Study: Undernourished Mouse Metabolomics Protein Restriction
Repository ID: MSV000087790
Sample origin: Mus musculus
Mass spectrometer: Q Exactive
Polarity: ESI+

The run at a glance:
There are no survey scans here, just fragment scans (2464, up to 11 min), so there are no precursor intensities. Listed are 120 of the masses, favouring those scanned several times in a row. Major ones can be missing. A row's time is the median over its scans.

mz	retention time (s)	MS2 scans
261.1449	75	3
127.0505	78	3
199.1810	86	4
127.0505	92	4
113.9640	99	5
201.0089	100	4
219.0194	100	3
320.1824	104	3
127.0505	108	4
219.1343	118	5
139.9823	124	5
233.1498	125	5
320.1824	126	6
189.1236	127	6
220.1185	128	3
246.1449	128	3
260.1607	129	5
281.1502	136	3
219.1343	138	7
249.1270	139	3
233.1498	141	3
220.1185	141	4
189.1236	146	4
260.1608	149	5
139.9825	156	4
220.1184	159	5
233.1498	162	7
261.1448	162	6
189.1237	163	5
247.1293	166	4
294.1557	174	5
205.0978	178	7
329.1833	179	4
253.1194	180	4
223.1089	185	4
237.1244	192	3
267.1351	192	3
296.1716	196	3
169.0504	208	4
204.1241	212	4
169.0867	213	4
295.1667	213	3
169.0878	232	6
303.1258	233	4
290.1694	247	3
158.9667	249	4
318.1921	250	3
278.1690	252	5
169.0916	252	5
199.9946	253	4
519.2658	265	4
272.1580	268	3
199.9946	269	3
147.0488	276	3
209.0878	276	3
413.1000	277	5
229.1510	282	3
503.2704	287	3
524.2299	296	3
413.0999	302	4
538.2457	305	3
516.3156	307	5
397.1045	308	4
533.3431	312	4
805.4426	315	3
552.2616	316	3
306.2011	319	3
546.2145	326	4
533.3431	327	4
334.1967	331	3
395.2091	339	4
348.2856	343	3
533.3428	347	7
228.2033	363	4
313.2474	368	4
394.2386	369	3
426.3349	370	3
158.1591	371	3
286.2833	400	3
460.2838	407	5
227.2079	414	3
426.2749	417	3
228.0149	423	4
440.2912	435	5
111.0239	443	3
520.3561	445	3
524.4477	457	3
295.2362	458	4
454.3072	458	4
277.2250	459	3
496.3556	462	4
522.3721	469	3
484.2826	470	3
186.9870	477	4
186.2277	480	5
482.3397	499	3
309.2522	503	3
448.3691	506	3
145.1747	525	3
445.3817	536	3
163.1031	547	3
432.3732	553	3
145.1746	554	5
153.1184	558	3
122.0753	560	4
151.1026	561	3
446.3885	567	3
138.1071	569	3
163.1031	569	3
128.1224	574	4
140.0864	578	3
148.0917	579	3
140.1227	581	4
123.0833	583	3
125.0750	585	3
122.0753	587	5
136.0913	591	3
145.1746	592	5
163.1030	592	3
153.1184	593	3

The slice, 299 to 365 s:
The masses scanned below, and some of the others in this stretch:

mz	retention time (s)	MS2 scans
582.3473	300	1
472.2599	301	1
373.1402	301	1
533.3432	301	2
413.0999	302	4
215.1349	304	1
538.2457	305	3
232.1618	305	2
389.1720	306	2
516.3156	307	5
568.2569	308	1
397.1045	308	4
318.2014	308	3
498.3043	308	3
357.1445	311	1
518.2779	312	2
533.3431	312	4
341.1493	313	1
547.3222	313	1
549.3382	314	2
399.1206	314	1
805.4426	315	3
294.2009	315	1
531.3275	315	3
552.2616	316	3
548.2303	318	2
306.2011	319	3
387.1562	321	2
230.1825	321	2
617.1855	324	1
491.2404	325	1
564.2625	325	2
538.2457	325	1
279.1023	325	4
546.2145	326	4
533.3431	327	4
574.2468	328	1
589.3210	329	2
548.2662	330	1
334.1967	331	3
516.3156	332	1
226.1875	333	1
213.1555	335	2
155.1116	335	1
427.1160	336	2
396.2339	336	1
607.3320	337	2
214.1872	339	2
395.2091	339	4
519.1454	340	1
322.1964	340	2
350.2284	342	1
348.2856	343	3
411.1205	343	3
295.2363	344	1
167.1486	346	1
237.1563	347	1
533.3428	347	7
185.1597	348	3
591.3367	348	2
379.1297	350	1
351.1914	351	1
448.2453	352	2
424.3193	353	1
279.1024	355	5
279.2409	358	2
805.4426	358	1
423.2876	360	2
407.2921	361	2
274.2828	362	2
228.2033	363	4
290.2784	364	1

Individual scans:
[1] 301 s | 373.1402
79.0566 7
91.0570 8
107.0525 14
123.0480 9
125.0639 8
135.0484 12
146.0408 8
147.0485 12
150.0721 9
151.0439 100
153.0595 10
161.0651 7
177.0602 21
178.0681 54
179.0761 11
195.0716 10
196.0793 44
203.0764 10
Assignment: Tentative formulas, best first: C20H22FN2O2S+ 0.14.

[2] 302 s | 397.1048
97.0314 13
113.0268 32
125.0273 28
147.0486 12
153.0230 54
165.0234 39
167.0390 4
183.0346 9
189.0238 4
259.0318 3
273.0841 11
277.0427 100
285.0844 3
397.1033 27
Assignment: Tentative formulas, best first: C12H21N4O9S+ 0.10.

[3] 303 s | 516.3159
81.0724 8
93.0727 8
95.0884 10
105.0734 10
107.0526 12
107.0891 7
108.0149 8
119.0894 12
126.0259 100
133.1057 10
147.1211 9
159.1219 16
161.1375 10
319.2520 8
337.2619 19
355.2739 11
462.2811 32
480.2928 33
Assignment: Precursor loses 2 H2O to 480.2928, 3 H2O to 462.2811.

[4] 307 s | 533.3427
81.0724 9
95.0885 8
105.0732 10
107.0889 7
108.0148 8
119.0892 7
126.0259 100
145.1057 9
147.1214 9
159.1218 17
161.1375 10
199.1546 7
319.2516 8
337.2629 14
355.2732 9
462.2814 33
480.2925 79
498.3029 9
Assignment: Tentative formulas, best first: C30H49N2O4S+ 0.12.

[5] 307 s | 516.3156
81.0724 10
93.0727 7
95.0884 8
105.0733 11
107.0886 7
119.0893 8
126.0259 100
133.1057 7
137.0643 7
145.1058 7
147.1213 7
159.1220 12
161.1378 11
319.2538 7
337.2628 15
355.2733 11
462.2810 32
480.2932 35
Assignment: Precursor loses 2 H2O to 480.2932, 3 H2O to 462.2810.

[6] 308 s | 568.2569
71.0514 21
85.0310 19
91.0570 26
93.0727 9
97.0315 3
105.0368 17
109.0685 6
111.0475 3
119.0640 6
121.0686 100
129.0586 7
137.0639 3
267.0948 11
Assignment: C26H43NNaO9S+; most likely C26H43NO9S as [M+Na]+. No structure assigned. This ion alone may not settle the call.
Assigned peaks:
  91.0570 = C4H11S+
  105.0368 = C4H9OS+
  121.0686 = C5H13OS+

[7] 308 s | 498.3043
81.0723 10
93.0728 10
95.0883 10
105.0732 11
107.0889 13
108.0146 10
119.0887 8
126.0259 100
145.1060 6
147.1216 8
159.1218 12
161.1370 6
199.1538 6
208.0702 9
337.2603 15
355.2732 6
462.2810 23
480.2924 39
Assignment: Precursor loses H2O to 480.2924, 2 H2O to 462.2810.

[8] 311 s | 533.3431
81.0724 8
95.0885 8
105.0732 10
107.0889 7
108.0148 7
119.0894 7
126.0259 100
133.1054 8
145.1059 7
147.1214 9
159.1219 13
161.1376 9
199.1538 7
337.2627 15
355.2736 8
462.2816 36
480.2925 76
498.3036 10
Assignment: Precursor loses H2O + NH3 to 498.3036. Tentative formulas, best first: C30H49N2O4S+ 0.09.

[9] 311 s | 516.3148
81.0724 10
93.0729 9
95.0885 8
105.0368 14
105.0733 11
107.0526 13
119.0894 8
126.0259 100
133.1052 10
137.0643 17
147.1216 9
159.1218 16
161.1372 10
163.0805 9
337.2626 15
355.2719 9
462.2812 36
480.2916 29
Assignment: Precursor loses 2 H2O to 480.2916, 3 H2O to 462.2812.

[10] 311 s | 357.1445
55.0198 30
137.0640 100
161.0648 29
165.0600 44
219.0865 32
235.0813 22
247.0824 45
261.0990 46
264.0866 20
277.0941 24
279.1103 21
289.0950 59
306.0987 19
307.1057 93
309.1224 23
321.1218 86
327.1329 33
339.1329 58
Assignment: Tentative composition C17H22N2NaO5+. This ion alone may not settle the call.
Assigned peaks:
  219.0865 = C10H14NNaO3+•
  235.0813 = C10H14NNaO4+•
  247.0824 = C11H14NNaO4+•
  279.1103 = C15H16N2NaO2+ (loss of C2H6O3)
  309.1224 = C16H18N2NaO3+ (loss of CH4O2)
  327.1329 = C16H20N2NaO4+ (loss of CH2O)
  339.1329 = C17H20N2NaO4+ (loss of H2O)

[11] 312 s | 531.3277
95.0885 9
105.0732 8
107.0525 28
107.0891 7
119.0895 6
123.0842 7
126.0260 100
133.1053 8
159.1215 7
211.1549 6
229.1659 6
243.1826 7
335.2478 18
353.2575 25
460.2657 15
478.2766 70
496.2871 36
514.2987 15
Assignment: Precursor loses NH3 to 514.2987. Tentative formulas, best first: C30H47N2O4S+ 0.65. Assuming C30H47N2O4S+: fragment formulas: 514.2987 C30H44NO4S+, 496.2871 C30H42NO3S+, 478.2766 C30H40NO2S+, 335.2478 C23H31N2+, 159.1215 C9H19S+, 133.1053 C7H17S+, 119.0895 C6H15S+, 107.0525 C4H11OS+, 105.0732 C5H13S+.

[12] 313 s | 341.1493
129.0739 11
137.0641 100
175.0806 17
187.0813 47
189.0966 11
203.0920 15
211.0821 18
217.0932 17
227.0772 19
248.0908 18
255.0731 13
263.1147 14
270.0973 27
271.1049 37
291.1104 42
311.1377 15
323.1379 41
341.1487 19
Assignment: C17H22N2NaO4+; most likely C17H22N2O4 as [M+Na]+. No structure assigned. This ion alone may not settle the call.
Assigned peaks:
  203.0920 = C10H14NNaO2+•
  248.0908 = C11H15NNaO4+ (loss of C6H7N)
  263.1147 = C15H16N2NaO+ (loss of C2H6O3)
  270.0973 = C13H15N2NaO3+•
  271.1049 = C13H16N2NaO3+ (loss of C4H6O)
  311.1377 = C16H20N2NaO3+ (loss of CH2O)
  323.1379 = C17H20N2NaO3+ (loss of H2O)
  341.1487 = C17H22N2NaO4+ (precursor)

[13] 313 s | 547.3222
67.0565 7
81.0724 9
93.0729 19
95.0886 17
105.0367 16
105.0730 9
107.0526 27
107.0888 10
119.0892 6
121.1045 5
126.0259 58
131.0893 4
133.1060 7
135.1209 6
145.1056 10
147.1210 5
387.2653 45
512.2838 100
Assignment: Precursor loses H2O + NH3 to 512.2838. Tentative formulas, best first: C30H47N2O5S+ 0.14.

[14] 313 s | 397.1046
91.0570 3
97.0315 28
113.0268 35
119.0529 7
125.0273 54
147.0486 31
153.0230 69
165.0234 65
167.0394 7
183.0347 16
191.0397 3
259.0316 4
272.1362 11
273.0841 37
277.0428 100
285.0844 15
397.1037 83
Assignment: Tentative formulas, best first: C12H21N4O9S+ 0.09.

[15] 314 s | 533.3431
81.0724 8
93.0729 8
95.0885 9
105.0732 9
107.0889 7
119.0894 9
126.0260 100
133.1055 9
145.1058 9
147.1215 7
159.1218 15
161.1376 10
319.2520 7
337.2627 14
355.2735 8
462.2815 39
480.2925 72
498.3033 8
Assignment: Tentative formulas, best first: C30H49N2O4S+ 0.10.

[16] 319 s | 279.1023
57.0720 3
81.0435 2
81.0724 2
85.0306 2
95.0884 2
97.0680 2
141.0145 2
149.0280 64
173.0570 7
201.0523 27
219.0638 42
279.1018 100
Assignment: Tentatively gamma-Glutamylmethionine, CSCCC(NC(=O)CCC(N)C(=O)O)C(=O)O or a related isomer (C10H18N2O5S, [M+H]+). This spectrum alone may not be enough to confirm it.
Assigned peaks:
  149.0280 = C5H9O3S+
  173.0570 = C6H9N2O4+
  201.0523 = C7H9N2O5+
  279.1018 = C10H19N2O5S+ (precursor)
Structure candidates for C10H18N2O5S [M+H]+, most likely first:
  gamma-Glutamylmethionine, CSCCC(NC(=O)CCC(N)C(=O)O)C(=O)O: 0.42
  other: 0.58

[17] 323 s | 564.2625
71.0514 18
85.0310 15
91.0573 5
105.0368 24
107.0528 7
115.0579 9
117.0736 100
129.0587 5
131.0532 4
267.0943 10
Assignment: Tentative composition C27H43NNaO8S+. This ion alone may not settle the call.
Assigned peaks:
  91.0573 = C4H11S+
  105.0368 = C4H9OS+
  107.0528 = C4H11OS+
  115.0579 = C6H11S+
  117.0736 = C6H13S+

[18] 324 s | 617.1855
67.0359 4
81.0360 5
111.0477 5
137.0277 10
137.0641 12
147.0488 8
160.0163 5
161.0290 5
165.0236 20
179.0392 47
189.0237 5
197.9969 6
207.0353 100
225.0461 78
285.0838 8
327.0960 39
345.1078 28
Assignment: Reads as siloxane background ion.

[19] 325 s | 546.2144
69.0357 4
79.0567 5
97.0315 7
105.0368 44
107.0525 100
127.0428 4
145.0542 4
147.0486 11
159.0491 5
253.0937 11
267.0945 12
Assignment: Unassigned.

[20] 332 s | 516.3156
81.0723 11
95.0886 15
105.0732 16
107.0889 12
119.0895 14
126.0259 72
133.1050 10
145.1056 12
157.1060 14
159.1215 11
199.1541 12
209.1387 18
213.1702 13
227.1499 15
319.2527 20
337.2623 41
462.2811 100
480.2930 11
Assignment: Precursor loses 2 H2O to 480.2930, 3 H2O to 462.2811.

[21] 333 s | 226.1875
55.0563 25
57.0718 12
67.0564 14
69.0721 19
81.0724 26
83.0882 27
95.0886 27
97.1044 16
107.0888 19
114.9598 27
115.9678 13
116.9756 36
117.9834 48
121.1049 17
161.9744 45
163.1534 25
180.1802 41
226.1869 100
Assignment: Unknown.

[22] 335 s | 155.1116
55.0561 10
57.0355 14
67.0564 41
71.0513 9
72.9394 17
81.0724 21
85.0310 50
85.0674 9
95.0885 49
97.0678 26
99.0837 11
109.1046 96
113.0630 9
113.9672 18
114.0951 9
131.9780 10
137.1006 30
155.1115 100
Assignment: Precursor loses H2O to 137.1006, CH2O2 to 109.1046.

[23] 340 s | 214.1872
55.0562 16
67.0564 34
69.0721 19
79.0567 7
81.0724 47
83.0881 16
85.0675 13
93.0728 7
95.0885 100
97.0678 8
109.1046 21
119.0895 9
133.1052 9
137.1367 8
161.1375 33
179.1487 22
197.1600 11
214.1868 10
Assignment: Precursor loses NH3 to 197.1600, H2O + NH3 to 179.1487.

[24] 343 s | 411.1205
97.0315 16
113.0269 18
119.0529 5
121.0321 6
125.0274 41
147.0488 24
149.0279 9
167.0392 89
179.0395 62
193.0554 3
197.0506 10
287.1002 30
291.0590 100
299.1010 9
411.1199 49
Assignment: Tentative formulas, best first: C13H23N4O9S+ 0.10.

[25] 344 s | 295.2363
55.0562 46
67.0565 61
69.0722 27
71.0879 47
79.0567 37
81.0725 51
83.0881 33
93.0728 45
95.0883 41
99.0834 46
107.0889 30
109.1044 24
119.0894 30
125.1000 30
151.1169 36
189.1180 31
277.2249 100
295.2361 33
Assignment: Precursor loses H2O to 277.2249.

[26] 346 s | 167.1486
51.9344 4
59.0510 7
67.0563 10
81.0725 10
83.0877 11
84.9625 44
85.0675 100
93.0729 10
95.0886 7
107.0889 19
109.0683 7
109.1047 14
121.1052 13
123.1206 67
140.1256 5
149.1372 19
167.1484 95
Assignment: Precursor loses H2O to 149.1372, C2H6O to 121.1052.

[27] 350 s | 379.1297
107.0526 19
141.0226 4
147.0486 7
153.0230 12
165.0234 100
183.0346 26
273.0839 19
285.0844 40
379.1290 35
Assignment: Tentative formulas, best first: C13H23N4O7S+ 0.11.

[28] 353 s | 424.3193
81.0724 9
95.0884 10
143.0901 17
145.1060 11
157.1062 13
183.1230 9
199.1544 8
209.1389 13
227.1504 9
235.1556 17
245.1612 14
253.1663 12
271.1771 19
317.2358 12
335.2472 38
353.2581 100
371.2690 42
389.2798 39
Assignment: Precursor loses H2O + NH3 to 389.2798. Tentative formulas, best first: C23H42N3O4+ 0.54. Top candidate: [M+H]+ of C23H41N3O4. Assuming C23H42N3O4+: fragments: 389.2798 C23H37N2O3+, 371.2690 C23H35N2O2+, 353.2581 C23H33N2O+.

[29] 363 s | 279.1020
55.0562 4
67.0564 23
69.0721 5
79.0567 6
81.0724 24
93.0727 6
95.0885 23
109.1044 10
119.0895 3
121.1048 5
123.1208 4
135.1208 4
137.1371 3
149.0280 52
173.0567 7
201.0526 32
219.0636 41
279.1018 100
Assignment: Tentative composition C10H19N2O5S+. This spectrum alone may not be enough to confirm it.

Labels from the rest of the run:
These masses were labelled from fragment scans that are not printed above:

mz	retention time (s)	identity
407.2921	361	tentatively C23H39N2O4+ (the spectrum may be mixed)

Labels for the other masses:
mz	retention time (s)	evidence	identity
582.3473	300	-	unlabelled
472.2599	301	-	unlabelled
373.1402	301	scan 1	unlabelled
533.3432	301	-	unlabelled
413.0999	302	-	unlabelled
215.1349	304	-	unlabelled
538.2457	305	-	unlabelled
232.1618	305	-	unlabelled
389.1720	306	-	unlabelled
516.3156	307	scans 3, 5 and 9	unlabelled
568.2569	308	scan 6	probably C26H43NO9S [M+Na]+
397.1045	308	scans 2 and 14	unlabelled
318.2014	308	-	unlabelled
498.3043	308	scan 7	unlabelled
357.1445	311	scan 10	tentatively C17H22N2NaO5+
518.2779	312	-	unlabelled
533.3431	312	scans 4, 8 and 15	unlabelled
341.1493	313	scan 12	probably C17H22N2O4 [M+Na]+
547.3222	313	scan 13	unlabelled
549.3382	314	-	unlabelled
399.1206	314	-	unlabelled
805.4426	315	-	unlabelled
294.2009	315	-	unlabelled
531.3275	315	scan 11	unlabelled
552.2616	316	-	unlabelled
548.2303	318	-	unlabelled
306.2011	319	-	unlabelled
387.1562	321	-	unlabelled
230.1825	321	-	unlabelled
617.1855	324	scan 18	probably a siloxane background ion
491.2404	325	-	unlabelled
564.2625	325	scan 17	tentatively C27H43NNaO8S+
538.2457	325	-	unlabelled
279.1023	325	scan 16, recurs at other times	tentatively gamma-Glutamylmethionine or an isomer, C10H18N2O5S [M+H]+ (perhaps background, or a peak's tail)
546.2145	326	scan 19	unlabelled
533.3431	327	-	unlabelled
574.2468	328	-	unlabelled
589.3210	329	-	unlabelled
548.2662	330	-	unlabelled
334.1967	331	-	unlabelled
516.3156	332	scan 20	unlabelled
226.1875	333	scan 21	unlabelled
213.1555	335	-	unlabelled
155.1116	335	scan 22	unlabelled
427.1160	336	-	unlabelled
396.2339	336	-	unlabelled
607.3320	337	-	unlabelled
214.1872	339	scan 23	unlabelled
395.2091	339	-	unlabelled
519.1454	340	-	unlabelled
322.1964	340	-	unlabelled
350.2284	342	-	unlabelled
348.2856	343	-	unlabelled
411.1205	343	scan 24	unlabelled
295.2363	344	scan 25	unlabelled
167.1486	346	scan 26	unlabelled
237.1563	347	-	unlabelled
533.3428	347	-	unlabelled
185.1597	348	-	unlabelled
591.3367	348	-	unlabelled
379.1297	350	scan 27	unlabelled
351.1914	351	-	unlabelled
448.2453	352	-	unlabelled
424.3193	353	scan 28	unlabelled
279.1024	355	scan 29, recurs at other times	tentatively C10H19N2O5S+ (perhaps background, or a peak's tail)
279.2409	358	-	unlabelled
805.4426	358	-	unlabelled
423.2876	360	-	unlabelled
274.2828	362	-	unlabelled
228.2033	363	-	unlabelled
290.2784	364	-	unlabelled